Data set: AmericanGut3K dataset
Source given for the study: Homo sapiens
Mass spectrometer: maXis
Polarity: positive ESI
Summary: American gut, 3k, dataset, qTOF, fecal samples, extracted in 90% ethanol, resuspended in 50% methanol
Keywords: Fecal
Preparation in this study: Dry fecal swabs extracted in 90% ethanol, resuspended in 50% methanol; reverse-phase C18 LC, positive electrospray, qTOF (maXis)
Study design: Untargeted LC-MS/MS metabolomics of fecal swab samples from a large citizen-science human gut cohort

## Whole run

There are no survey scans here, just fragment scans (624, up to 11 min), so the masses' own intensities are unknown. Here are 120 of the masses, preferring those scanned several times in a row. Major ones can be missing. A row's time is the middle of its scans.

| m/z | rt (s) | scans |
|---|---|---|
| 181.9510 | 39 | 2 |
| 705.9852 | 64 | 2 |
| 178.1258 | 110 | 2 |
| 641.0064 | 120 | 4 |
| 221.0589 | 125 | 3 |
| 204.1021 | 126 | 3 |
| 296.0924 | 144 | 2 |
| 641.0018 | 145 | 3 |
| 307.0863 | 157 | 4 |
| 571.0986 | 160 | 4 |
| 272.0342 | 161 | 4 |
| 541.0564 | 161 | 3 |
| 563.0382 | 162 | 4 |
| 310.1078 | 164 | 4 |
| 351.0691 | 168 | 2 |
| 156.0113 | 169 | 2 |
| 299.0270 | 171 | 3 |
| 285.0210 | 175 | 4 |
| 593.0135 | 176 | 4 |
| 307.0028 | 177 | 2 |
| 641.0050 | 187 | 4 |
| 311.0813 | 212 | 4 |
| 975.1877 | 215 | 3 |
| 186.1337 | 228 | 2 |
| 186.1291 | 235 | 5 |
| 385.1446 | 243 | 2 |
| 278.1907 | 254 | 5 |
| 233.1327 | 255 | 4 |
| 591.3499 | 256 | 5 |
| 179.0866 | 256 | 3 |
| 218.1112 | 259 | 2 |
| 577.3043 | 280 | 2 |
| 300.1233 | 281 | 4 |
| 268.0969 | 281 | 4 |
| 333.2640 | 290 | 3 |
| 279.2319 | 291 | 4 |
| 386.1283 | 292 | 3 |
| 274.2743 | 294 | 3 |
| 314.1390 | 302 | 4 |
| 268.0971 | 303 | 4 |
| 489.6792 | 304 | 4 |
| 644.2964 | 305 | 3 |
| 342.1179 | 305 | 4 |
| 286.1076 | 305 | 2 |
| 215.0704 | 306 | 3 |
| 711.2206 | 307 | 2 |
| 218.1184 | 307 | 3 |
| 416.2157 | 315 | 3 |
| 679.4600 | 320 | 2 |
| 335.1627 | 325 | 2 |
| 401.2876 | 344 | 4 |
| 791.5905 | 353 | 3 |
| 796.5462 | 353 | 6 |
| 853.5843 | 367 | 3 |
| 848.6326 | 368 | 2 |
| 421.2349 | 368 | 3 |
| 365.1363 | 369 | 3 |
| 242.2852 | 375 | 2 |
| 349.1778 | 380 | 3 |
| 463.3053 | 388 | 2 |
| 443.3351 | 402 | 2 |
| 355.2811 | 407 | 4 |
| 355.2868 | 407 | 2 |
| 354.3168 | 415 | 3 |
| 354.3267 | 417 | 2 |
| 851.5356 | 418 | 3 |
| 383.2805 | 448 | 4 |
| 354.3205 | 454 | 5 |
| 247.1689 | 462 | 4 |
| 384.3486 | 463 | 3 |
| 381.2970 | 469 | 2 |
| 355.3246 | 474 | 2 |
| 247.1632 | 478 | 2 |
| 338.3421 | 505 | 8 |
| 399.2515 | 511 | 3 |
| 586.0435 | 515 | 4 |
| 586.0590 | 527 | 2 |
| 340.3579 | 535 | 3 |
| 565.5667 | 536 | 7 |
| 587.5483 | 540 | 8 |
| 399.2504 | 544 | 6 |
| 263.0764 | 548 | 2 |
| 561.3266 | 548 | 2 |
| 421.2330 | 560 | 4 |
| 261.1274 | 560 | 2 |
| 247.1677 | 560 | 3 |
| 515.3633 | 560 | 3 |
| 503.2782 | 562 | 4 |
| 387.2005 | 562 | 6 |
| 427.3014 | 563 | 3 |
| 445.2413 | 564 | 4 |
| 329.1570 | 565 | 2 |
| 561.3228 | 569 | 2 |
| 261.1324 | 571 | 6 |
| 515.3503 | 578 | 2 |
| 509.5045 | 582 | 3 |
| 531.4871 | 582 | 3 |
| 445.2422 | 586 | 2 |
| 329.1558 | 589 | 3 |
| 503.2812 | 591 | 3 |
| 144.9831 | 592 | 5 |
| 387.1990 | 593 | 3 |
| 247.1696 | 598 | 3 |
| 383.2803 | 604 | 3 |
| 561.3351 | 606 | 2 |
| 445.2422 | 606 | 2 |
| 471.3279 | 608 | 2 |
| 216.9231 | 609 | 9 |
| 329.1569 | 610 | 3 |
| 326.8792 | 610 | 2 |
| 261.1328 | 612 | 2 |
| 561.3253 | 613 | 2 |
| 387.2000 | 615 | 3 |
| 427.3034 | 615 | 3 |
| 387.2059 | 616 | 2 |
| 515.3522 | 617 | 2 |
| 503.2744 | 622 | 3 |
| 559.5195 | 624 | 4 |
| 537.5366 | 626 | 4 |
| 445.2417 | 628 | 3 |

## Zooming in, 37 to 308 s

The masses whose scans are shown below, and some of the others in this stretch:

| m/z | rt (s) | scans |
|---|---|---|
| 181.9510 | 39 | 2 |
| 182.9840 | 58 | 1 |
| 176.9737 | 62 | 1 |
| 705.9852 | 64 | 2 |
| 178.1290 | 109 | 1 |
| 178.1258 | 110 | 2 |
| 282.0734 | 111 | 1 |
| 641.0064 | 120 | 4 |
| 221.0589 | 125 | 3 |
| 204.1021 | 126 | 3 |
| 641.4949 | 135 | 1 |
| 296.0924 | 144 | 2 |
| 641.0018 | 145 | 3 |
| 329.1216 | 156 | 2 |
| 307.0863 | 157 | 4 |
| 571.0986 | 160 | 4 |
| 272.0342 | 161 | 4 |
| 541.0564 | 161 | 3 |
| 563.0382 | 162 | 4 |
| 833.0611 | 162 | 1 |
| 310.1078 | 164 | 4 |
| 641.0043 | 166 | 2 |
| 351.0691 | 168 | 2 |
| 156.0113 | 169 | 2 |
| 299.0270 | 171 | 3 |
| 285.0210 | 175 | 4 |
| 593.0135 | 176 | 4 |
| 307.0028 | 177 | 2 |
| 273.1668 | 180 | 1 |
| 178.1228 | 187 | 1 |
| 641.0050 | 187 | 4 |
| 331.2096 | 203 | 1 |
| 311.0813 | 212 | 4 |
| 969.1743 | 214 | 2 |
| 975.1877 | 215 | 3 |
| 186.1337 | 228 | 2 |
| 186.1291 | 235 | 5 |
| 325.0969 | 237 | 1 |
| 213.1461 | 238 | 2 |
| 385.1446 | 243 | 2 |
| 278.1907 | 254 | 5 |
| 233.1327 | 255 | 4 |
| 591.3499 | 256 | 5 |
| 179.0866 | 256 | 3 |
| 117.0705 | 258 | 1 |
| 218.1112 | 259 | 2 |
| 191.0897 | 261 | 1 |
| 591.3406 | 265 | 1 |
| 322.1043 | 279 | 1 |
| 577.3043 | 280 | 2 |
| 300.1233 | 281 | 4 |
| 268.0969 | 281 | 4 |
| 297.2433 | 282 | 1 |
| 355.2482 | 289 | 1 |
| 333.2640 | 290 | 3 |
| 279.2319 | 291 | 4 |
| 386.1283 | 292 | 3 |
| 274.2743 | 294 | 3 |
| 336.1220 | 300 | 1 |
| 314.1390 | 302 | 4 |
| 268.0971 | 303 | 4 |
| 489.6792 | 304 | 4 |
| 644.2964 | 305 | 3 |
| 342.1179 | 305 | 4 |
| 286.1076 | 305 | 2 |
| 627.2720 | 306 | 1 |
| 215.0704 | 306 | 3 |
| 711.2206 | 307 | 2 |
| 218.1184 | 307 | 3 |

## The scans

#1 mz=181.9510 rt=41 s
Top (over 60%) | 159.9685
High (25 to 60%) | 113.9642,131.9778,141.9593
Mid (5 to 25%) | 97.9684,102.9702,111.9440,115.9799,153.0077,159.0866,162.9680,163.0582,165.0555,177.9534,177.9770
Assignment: Reads as inorganic or metal-containing ion. Confidence 0.80.

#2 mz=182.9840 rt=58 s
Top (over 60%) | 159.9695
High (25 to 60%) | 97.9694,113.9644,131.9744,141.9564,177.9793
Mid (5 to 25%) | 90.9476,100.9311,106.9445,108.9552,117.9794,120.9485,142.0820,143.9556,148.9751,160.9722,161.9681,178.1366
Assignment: Reads as inorganic or metal-containing ion. Confidence 0.80.

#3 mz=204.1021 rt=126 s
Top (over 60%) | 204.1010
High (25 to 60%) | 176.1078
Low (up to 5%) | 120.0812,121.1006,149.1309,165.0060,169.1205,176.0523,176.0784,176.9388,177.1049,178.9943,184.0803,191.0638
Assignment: Tentative composition C12H14NO2+. A better scan would help confirm this.

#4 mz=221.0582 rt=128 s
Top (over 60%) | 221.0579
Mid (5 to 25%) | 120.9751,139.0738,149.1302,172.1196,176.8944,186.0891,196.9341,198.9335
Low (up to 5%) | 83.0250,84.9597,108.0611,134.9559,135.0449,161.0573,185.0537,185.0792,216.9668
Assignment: Composition C10H10ClN4+; not identified further. A better scan would help confirm this.

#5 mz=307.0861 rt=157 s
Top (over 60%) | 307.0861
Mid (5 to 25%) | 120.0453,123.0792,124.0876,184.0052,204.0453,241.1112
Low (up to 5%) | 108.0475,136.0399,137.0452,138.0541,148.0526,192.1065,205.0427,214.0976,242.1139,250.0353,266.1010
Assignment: Likely Cc1cc(C)nc(NS(=O)(=O)c2ccc(NC=O)cc2)n1 (C13H14N4O3S, [M+H]+). Confidence 0.71.
Possible structures for C13H14N4O3S [M+H]+ (probability):
0.71 Cc1cc(C)nc(NS(=O)(=O)c2ccc(NC=O)cc2)n1
0.29 none of these
Assigned peaks:
108.0475 C3H10NOS+
136.0399 C7H6NO2+
137.0452 C5H5N4O+
138.0541 C7H8NO2+
148.0526 C4H10N3OS+
184.0052 C7H6NO3S+ from *S(=O)(=O)c1ccc(NC=O)cc1
204.0453 C9H8N4S+•
205.0427 C10H9N2OS+
214.0976 C12H12N3O+ loss of CH3NO2S
307.0861 precursor

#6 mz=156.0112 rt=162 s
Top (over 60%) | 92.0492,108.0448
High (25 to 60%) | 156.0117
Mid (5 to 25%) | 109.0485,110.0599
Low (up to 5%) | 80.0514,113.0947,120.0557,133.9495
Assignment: Likely Sulfanilic acid, Nc1ccc(S(=O)(=O)O)cc1 (C6H7NO3S, [M+H-H2O]+). Confidence 0.86.
Possible structures for C6H7NO3S [M+H-H2O]+ (probability):
0.86 Sulfanilic acid, Nc1ccc(S(=O)(=O)O)cc1
0.14 none of these
Assigned peaks:
92.0492 C6H6N+ from *c1ccc(N)cc1
108.0448 C6H6NO+ loss of OS
156.0117 precursor

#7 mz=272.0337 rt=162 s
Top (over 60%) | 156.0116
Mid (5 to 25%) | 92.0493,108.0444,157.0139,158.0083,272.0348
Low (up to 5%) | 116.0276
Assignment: Tentative composition C9H11N4O2S2+. What was isolated is the M+1 isotope of that ion. Confidence 0.53.

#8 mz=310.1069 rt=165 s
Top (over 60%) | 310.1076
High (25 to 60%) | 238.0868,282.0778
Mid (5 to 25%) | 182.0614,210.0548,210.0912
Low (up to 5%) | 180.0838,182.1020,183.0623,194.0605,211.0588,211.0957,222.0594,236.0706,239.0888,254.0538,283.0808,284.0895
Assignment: Tentative composition C18H16NO4+. A better scan would help confirm this. Confidence 0.83.
Assigned peaks:
194.0605 C13H8NO+
210.0548 C13H8NO2+
210.0912 C14H12NO+
236.0706 C15H10NO2+ loss of C3H6O2
238.0868 C15H12NO2+ loss of C3H4O2
284.0895 C16H14NO4+ loss of C2H2
310.1076 precursor

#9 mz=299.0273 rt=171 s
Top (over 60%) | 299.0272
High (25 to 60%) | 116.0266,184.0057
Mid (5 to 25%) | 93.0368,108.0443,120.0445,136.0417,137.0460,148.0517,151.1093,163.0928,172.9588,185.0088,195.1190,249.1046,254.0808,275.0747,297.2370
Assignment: Ion C10H11N4O3S2+, likely [M+H]+ of C10H10N4O3S2; structure open.

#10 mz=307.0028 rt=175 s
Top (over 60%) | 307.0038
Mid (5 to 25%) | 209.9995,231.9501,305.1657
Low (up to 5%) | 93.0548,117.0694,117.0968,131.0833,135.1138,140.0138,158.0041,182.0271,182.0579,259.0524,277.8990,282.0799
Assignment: Tentative composition C10H9ClN4NaO2S+. This ion alone may not settle the call.

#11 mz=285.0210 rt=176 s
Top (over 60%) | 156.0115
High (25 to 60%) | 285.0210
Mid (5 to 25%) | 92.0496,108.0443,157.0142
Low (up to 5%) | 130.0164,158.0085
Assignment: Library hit: Sulfachloropyridazine; C10H9ClN4O2S; [M+H]+; Nc1ccc(S(=O)(=O)Nc2ccc(Cl)nn2)cc1. The isomer Sulfaclozine (Nc1ccc(S(=O)(=O)Nc2cncc(Cl)n2)cc1) fits about as well.
Assigned peaks:
92.0496 C6H6N+
108.0443 C6H6NO+
130.0164 C4H5ClN3+
156.0115 C6H6NO2S+
285.0210 precursor

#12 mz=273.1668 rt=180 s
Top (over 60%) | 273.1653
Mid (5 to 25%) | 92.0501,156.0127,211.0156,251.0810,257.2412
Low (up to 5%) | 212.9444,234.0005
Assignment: Tentative composition C12H26NaO5+. A better scan would help confirm this.

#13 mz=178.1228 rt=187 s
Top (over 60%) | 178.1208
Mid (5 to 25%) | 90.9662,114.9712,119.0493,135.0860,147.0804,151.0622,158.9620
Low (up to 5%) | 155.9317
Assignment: Tentative composition C11H16NO+.

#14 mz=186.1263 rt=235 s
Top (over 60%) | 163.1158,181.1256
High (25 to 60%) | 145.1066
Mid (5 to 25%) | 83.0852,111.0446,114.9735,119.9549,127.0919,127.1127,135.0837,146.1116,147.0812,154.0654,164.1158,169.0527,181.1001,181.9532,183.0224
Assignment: Fragments with one fitting formula: 83.0852 C6H11+. Formula: undetermined. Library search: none.

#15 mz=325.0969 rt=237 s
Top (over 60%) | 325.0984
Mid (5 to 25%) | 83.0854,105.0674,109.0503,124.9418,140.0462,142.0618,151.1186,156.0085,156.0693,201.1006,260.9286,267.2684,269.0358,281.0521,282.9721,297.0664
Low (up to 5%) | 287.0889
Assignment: Losses from the precursor: C2H4 to 297.0664. Fragments with one fitting formula: 83.0854 C6H11+. Formula: undetermined. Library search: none.

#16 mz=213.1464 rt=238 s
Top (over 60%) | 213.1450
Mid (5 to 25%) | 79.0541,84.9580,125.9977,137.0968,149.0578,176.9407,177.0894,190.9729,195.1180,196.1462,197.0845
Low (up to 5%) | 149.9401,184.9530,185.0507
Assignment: Fragments with one fitting formula: 137.0968 C9H13O+. Formula: undetermined. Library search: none.

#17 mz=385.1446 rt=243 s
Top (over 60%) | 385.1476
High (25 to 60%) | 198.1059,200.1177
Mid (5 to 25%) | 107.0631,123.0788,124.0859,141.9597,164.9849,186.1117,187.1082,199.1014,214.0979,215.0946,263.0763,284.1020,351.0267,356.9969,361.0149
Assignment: Fragments with one fitting formula: 124.0859 C6H10N3+. Formula: undetermined. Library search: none.

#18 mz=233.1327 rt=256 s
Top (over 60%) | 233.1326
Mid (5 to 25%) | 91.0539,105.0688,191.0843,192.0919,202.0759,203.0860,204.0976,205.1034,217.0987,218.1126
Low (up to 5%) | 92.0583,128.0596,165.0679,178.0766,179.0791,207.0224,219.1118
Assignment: Composition C18H17+; not identified further. A better scan would help confirm this. Confidence 0.98.
Possible structures (probability):
0.09 C=CC=C1c2ccccc2CCc2ccccc21 as [M+H]+
0.03 OCCC=C1c2ccccc2CCc2ccccc21 as [M+H-H2O]+
0.88 none of these
Assigned peaks:
91.0539 C7H7+
105.0688 C8H9+
178.0766 C14H10+•
191.0843 C15H11+ loss of C3H6
192.0919 C15H12+•
203.0860 C16H11+ loss of C2H6
233.1326 precursor

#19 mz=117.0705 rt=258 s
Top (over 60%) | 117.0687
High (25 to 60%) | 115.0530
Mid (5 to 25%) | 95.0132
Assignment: Composition C9H9+; not identified further. A better scan would help confirm this.

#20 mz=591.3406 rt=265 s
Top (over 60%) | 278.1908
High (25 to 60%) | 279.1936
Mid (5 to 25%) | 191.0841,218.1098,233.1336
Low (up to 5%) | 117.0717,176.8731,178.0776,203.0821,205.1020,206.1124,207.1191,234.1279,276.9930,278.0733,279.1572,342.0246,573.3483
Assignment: Tentative composition C38H48NaO4+. A better scan would help confirm this. Some main peaks are unassigned, so the spectrum may be mixed.

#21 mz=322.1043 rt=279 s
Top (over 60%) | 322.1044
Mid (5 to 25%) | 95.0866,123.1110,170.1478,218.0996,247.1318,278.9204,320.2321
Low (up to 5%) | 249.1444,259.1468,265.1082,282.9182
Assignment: Composition C17H17NNaO4+; not identified further. This ion alone may not settle the call.

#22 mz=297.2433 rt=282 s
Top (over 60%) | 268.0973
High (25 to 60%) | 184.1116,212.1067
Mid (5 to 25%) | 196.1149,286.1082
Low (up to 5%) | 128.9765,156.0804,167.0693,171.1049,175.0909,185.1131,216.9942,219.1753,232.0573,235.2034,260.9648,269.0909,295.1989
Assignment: Tentative composition C18H33O3+. A better scan would help confirm this. Some main peaks are unassigned, so the spectrum may be mixed.

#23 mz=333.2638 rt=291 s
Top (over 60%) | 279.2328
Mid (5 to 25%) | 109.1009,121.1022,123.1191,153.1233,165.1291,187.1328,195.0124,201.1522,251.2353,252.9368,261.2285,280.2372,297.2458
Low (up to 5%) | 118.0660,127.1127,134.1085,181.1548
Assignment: Tentative composition C18H37O5+. Confidence 0.69. Class: Fatty Acyls.
Possible structures for C18H36O5 [M+H]+ (probability):
0.07 9,10,12-trihydroxyoctadecanoic acid, CCCCCCC(O)CC(O)C(O)CCCCCCCC(=O)O
0.04 9,10,13-trihydroxystearic acid, CCCCCC(O)CCC(O)C(O)CCCCCCCC(=O)O
0.04 Isophloionolic acid, O=C(O)CCCCCCCC(O)C(O)CCCCCCCCO
0.85 none of these
Assigned peaks:
109.1009 C8H13+
187.1328 C10H19O3+
251.2353 C17H31O+
279.2328 C18H31O2+ loss of 3 H2O

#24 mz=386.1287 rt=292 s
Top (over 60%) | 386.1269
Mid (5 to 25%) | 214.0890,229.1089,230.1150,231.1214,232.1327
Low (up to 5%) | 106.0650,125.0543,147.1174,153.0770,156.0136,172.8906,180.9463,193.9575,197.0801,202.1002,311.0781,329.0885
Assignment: Ion C18H20N5O3S+, likely [M+H]+ of C18H19N5O3S; structure open. Confidence 0.79.
Assigned peaks:
106.0650 C7H8N+
147.1174 C11H15+
153.0770 C6H9N4O+
197.0801 C8H11N3O3+•
214.0890 C10H16NO2S+
229.1089 C12H13N4O+
232.1327 C14H18NO2+
386.1269 precursor

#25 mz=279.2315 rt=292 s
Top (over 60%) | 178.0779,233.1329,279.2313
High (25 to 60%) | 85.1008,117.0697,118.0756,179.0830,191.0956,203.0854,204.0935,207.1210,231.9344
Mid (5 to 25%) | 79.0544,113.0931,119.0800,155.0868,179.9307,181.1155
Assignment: Tentative composition C18H31O2+.

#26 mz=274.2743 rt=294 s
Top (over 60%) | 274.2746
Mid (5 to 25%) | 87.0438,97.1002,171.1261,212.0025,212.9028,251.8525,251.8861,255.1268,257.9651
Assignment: Tentative composition C16H36NO2+.

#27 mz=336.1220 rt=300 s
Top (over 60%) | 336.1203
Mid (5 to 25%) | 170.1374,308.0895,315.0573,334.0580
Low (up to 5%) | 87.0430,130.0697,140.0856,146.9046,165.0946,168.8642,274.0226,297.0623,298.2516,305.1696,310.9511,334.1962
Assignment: Composition C18H19NNaO4+; not identified further. This ion alone may not settle the call.

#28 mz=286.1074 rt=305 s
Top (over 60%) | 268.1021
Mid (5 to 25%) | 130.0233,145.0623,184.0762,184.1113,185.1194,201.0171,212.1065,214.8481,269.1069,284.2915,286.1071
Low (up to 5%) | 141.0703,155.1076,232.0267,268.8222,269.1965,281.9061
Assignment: Tentative composition C16H16NO4+. This ion alone may not settle the call. Some main peaks are unassigned, so the spectrum may be mixed.

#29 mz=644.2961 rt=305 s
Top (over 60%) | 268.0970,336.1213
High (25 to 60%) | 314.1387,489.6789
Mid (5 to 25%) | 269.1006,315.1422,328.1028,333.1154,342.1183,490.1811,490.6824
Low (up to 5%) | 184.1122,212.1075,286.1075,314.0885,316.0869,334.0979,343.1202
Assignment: Tentatively Coumarin 314, CCOC(=O)c1cc2cc3c4c(c2oc1=O)CCCN4CCC3 (C18H19NO4, [2M+NH4]+). This ion alone may not settle the call. Confidence 0.64.
Assigned peaks:
268.0970 C16H14NO3+
286.1075 C16H16NO4+
314.1387 C18H20NO4+
328.1028 C14H18NO8+
336.1213 C20H18NO4+
342.1183 C15H20NO8+

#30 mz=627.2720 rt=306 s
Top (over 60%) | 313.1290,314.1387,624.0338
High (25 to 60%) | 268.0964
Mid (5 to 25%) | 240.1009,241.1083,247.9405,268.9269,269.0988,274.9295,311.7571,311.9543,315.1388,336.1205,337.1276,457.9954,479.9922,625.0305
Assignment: Tentative composition C36H39N2O8+. A better scan would help confirm this. Confidence 0.77.
Assigned peaks:
240.1009 C15H14NO2+
241.1083 C15H15NO2+•
268.0964 C16H14NO3+
313.1290 C15H21O7+
314.1387 C18H20NO4+
315.1388 C22H19O2+
336.1205 C20H18NO4+
337.1276 C17H21O7+

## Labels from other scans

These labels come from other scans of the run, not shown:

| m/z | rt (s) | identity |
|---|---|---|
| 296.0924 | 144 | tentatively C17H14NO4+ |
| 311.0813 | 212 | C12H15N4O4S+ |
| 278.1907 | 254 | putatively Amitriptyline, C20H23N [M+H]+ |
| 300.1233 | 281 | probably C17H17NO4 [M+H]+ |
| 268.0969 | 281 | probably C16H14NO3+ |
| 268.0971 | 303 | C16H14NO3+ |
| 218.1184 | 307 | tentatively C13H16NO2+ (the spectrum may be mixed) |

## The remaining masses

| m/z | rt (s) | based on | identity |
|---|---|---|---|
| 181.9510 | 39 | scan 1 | probably an inorganic or metal-containing ion |
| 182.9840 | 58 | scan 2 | probably an inorganic or metal-containing ion |
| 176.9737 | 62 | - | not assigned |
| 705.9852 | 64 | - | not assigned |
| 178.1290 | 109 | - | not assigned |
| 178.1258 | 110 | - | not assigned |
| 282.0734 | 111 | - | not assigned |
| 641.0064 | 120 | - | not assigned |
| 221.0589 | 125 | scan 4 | probably C10H10ClN4+ |
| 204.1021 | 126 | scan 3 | tentatively C12H14NO2+ |
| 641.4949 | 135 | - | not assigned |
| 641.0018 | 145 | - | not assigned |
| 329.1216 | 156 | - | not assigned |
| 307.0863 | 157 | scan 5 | likely Cc1cc(C)nc(NS(=O)(=O)c2ccc(NC=O)cc2)n1, C13H14N4O3S [M+H]+ |
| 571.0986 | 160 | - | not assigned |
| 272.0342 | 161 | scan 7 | perhaps an isotope peak of C9H11N4O2S2+ |
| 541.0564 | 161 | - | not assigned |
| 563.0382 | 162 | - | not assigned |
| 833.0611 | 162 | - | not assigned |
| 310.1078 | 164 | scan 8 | tentatively C18H16NO4+ |
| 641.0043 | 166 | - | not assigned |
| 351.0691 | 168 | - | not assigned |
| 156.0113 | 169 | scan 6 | likely Sulfanilic acid, C6H7NO3S [M+H-H2O]+, usually a lab contaminant |
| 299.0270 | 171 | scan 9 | probably C10H10N4O3S2 [M+H]+ |
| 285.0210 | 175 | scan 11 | putatively Sulfachloropyridazine or an isomer, C10H9ClN4O2S [M+H]+, often an added standard |
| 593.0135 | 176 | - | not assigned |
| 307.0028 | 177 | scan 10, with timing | probably [M+Na]+ of the molecule that gives 285.0210 (putatively Sulfachloropyridazine or an isomer), often an added standard |
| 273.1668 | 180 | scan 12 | tentatively C12H26NaO5+ |
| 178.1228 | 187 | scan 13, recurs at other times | tentatively C11H16NO+ (perhaps background, or a peak's tail) |
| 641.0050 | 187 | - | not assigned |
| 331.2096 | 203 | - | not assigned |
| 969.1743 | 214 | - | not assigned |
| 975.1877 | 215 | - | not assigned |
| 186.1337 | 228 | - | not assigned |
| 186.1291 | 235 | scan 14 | not assigned |
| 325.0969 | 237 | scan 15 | not assigned |
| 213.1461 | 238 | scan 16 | not assigned |
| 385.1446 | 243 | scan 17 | not assigned |
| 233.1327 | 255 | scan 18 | probably C18H17+ |
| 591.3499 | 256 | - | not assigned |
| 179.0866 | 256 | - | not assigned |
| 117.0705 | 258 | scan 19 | probably C9H9+ |
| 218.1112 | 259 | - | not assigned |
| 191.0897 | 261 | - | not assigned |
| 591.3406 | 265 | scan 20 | tentatively C38H48NaO4+ (the spectrum may be mixed) |
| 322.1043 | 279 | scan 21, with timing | probably [M+Na]+ of the molecule that gives 300.1233 (C17H17NO4) |
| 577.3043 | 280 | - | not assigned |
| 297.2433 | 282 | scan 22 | tentatively C18H33O3+ (the spectrum may be mixed) |
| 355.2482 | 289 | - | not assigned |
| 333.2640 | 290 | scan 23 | tentatively C18H37O5+ |
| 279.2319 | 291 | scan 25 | tentatively C18H31O2+ |
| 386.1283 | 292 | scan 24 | probably C18H19N5O3S [M+H]+ |
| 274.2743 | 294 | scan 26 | tentatively C16H36NO2+ |
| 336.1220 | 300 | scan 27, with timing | probably [M+Na]+ of the molecule that gives 644.2964 (tentatively Coumarin 314), usually a lab contaminant |
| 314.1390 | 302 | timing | probably [M+H]+ of the molecule that gives 644.2964 (tentatively Coumarin 314), usually a lab contaminant |
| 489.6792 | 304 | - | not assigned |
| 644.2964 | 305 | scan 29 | tentatively Coumarin 314, C18H19NO4 [2M+NH4]+, usually a lab contaminant |
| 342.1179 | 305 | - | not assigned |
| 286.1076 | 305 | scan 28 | tentatively C16H16NO4+ (the spectrum may be mixed) |
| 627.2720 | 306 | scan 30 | tentatively C36H39N2O8+ |
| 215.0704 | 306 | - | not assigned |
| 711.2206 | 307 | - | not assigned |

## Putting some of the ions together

- At 175 s, 2 masses probably come from one molecule, putatively Sulfachloropyridazine or an isomer (C10H9ClN4O2S), often an added standard: 285.0210 [M+H]+ and 307.0028 [M+Na]+.
- At 281 s, 2 masses probably come from one molecule, C17H17NO4: 300.1233 [M+H]+ and 322.1043 [M+Na]+.
- At 305 s, 3 masses probably come from one molecule, tentatively Coumarin 314 (C18H19NO4), usually a lab contaminant: 644.2964 [2M+NH4]+, 314.1390 [M+H]+ and 336.1220 [M+Na]+.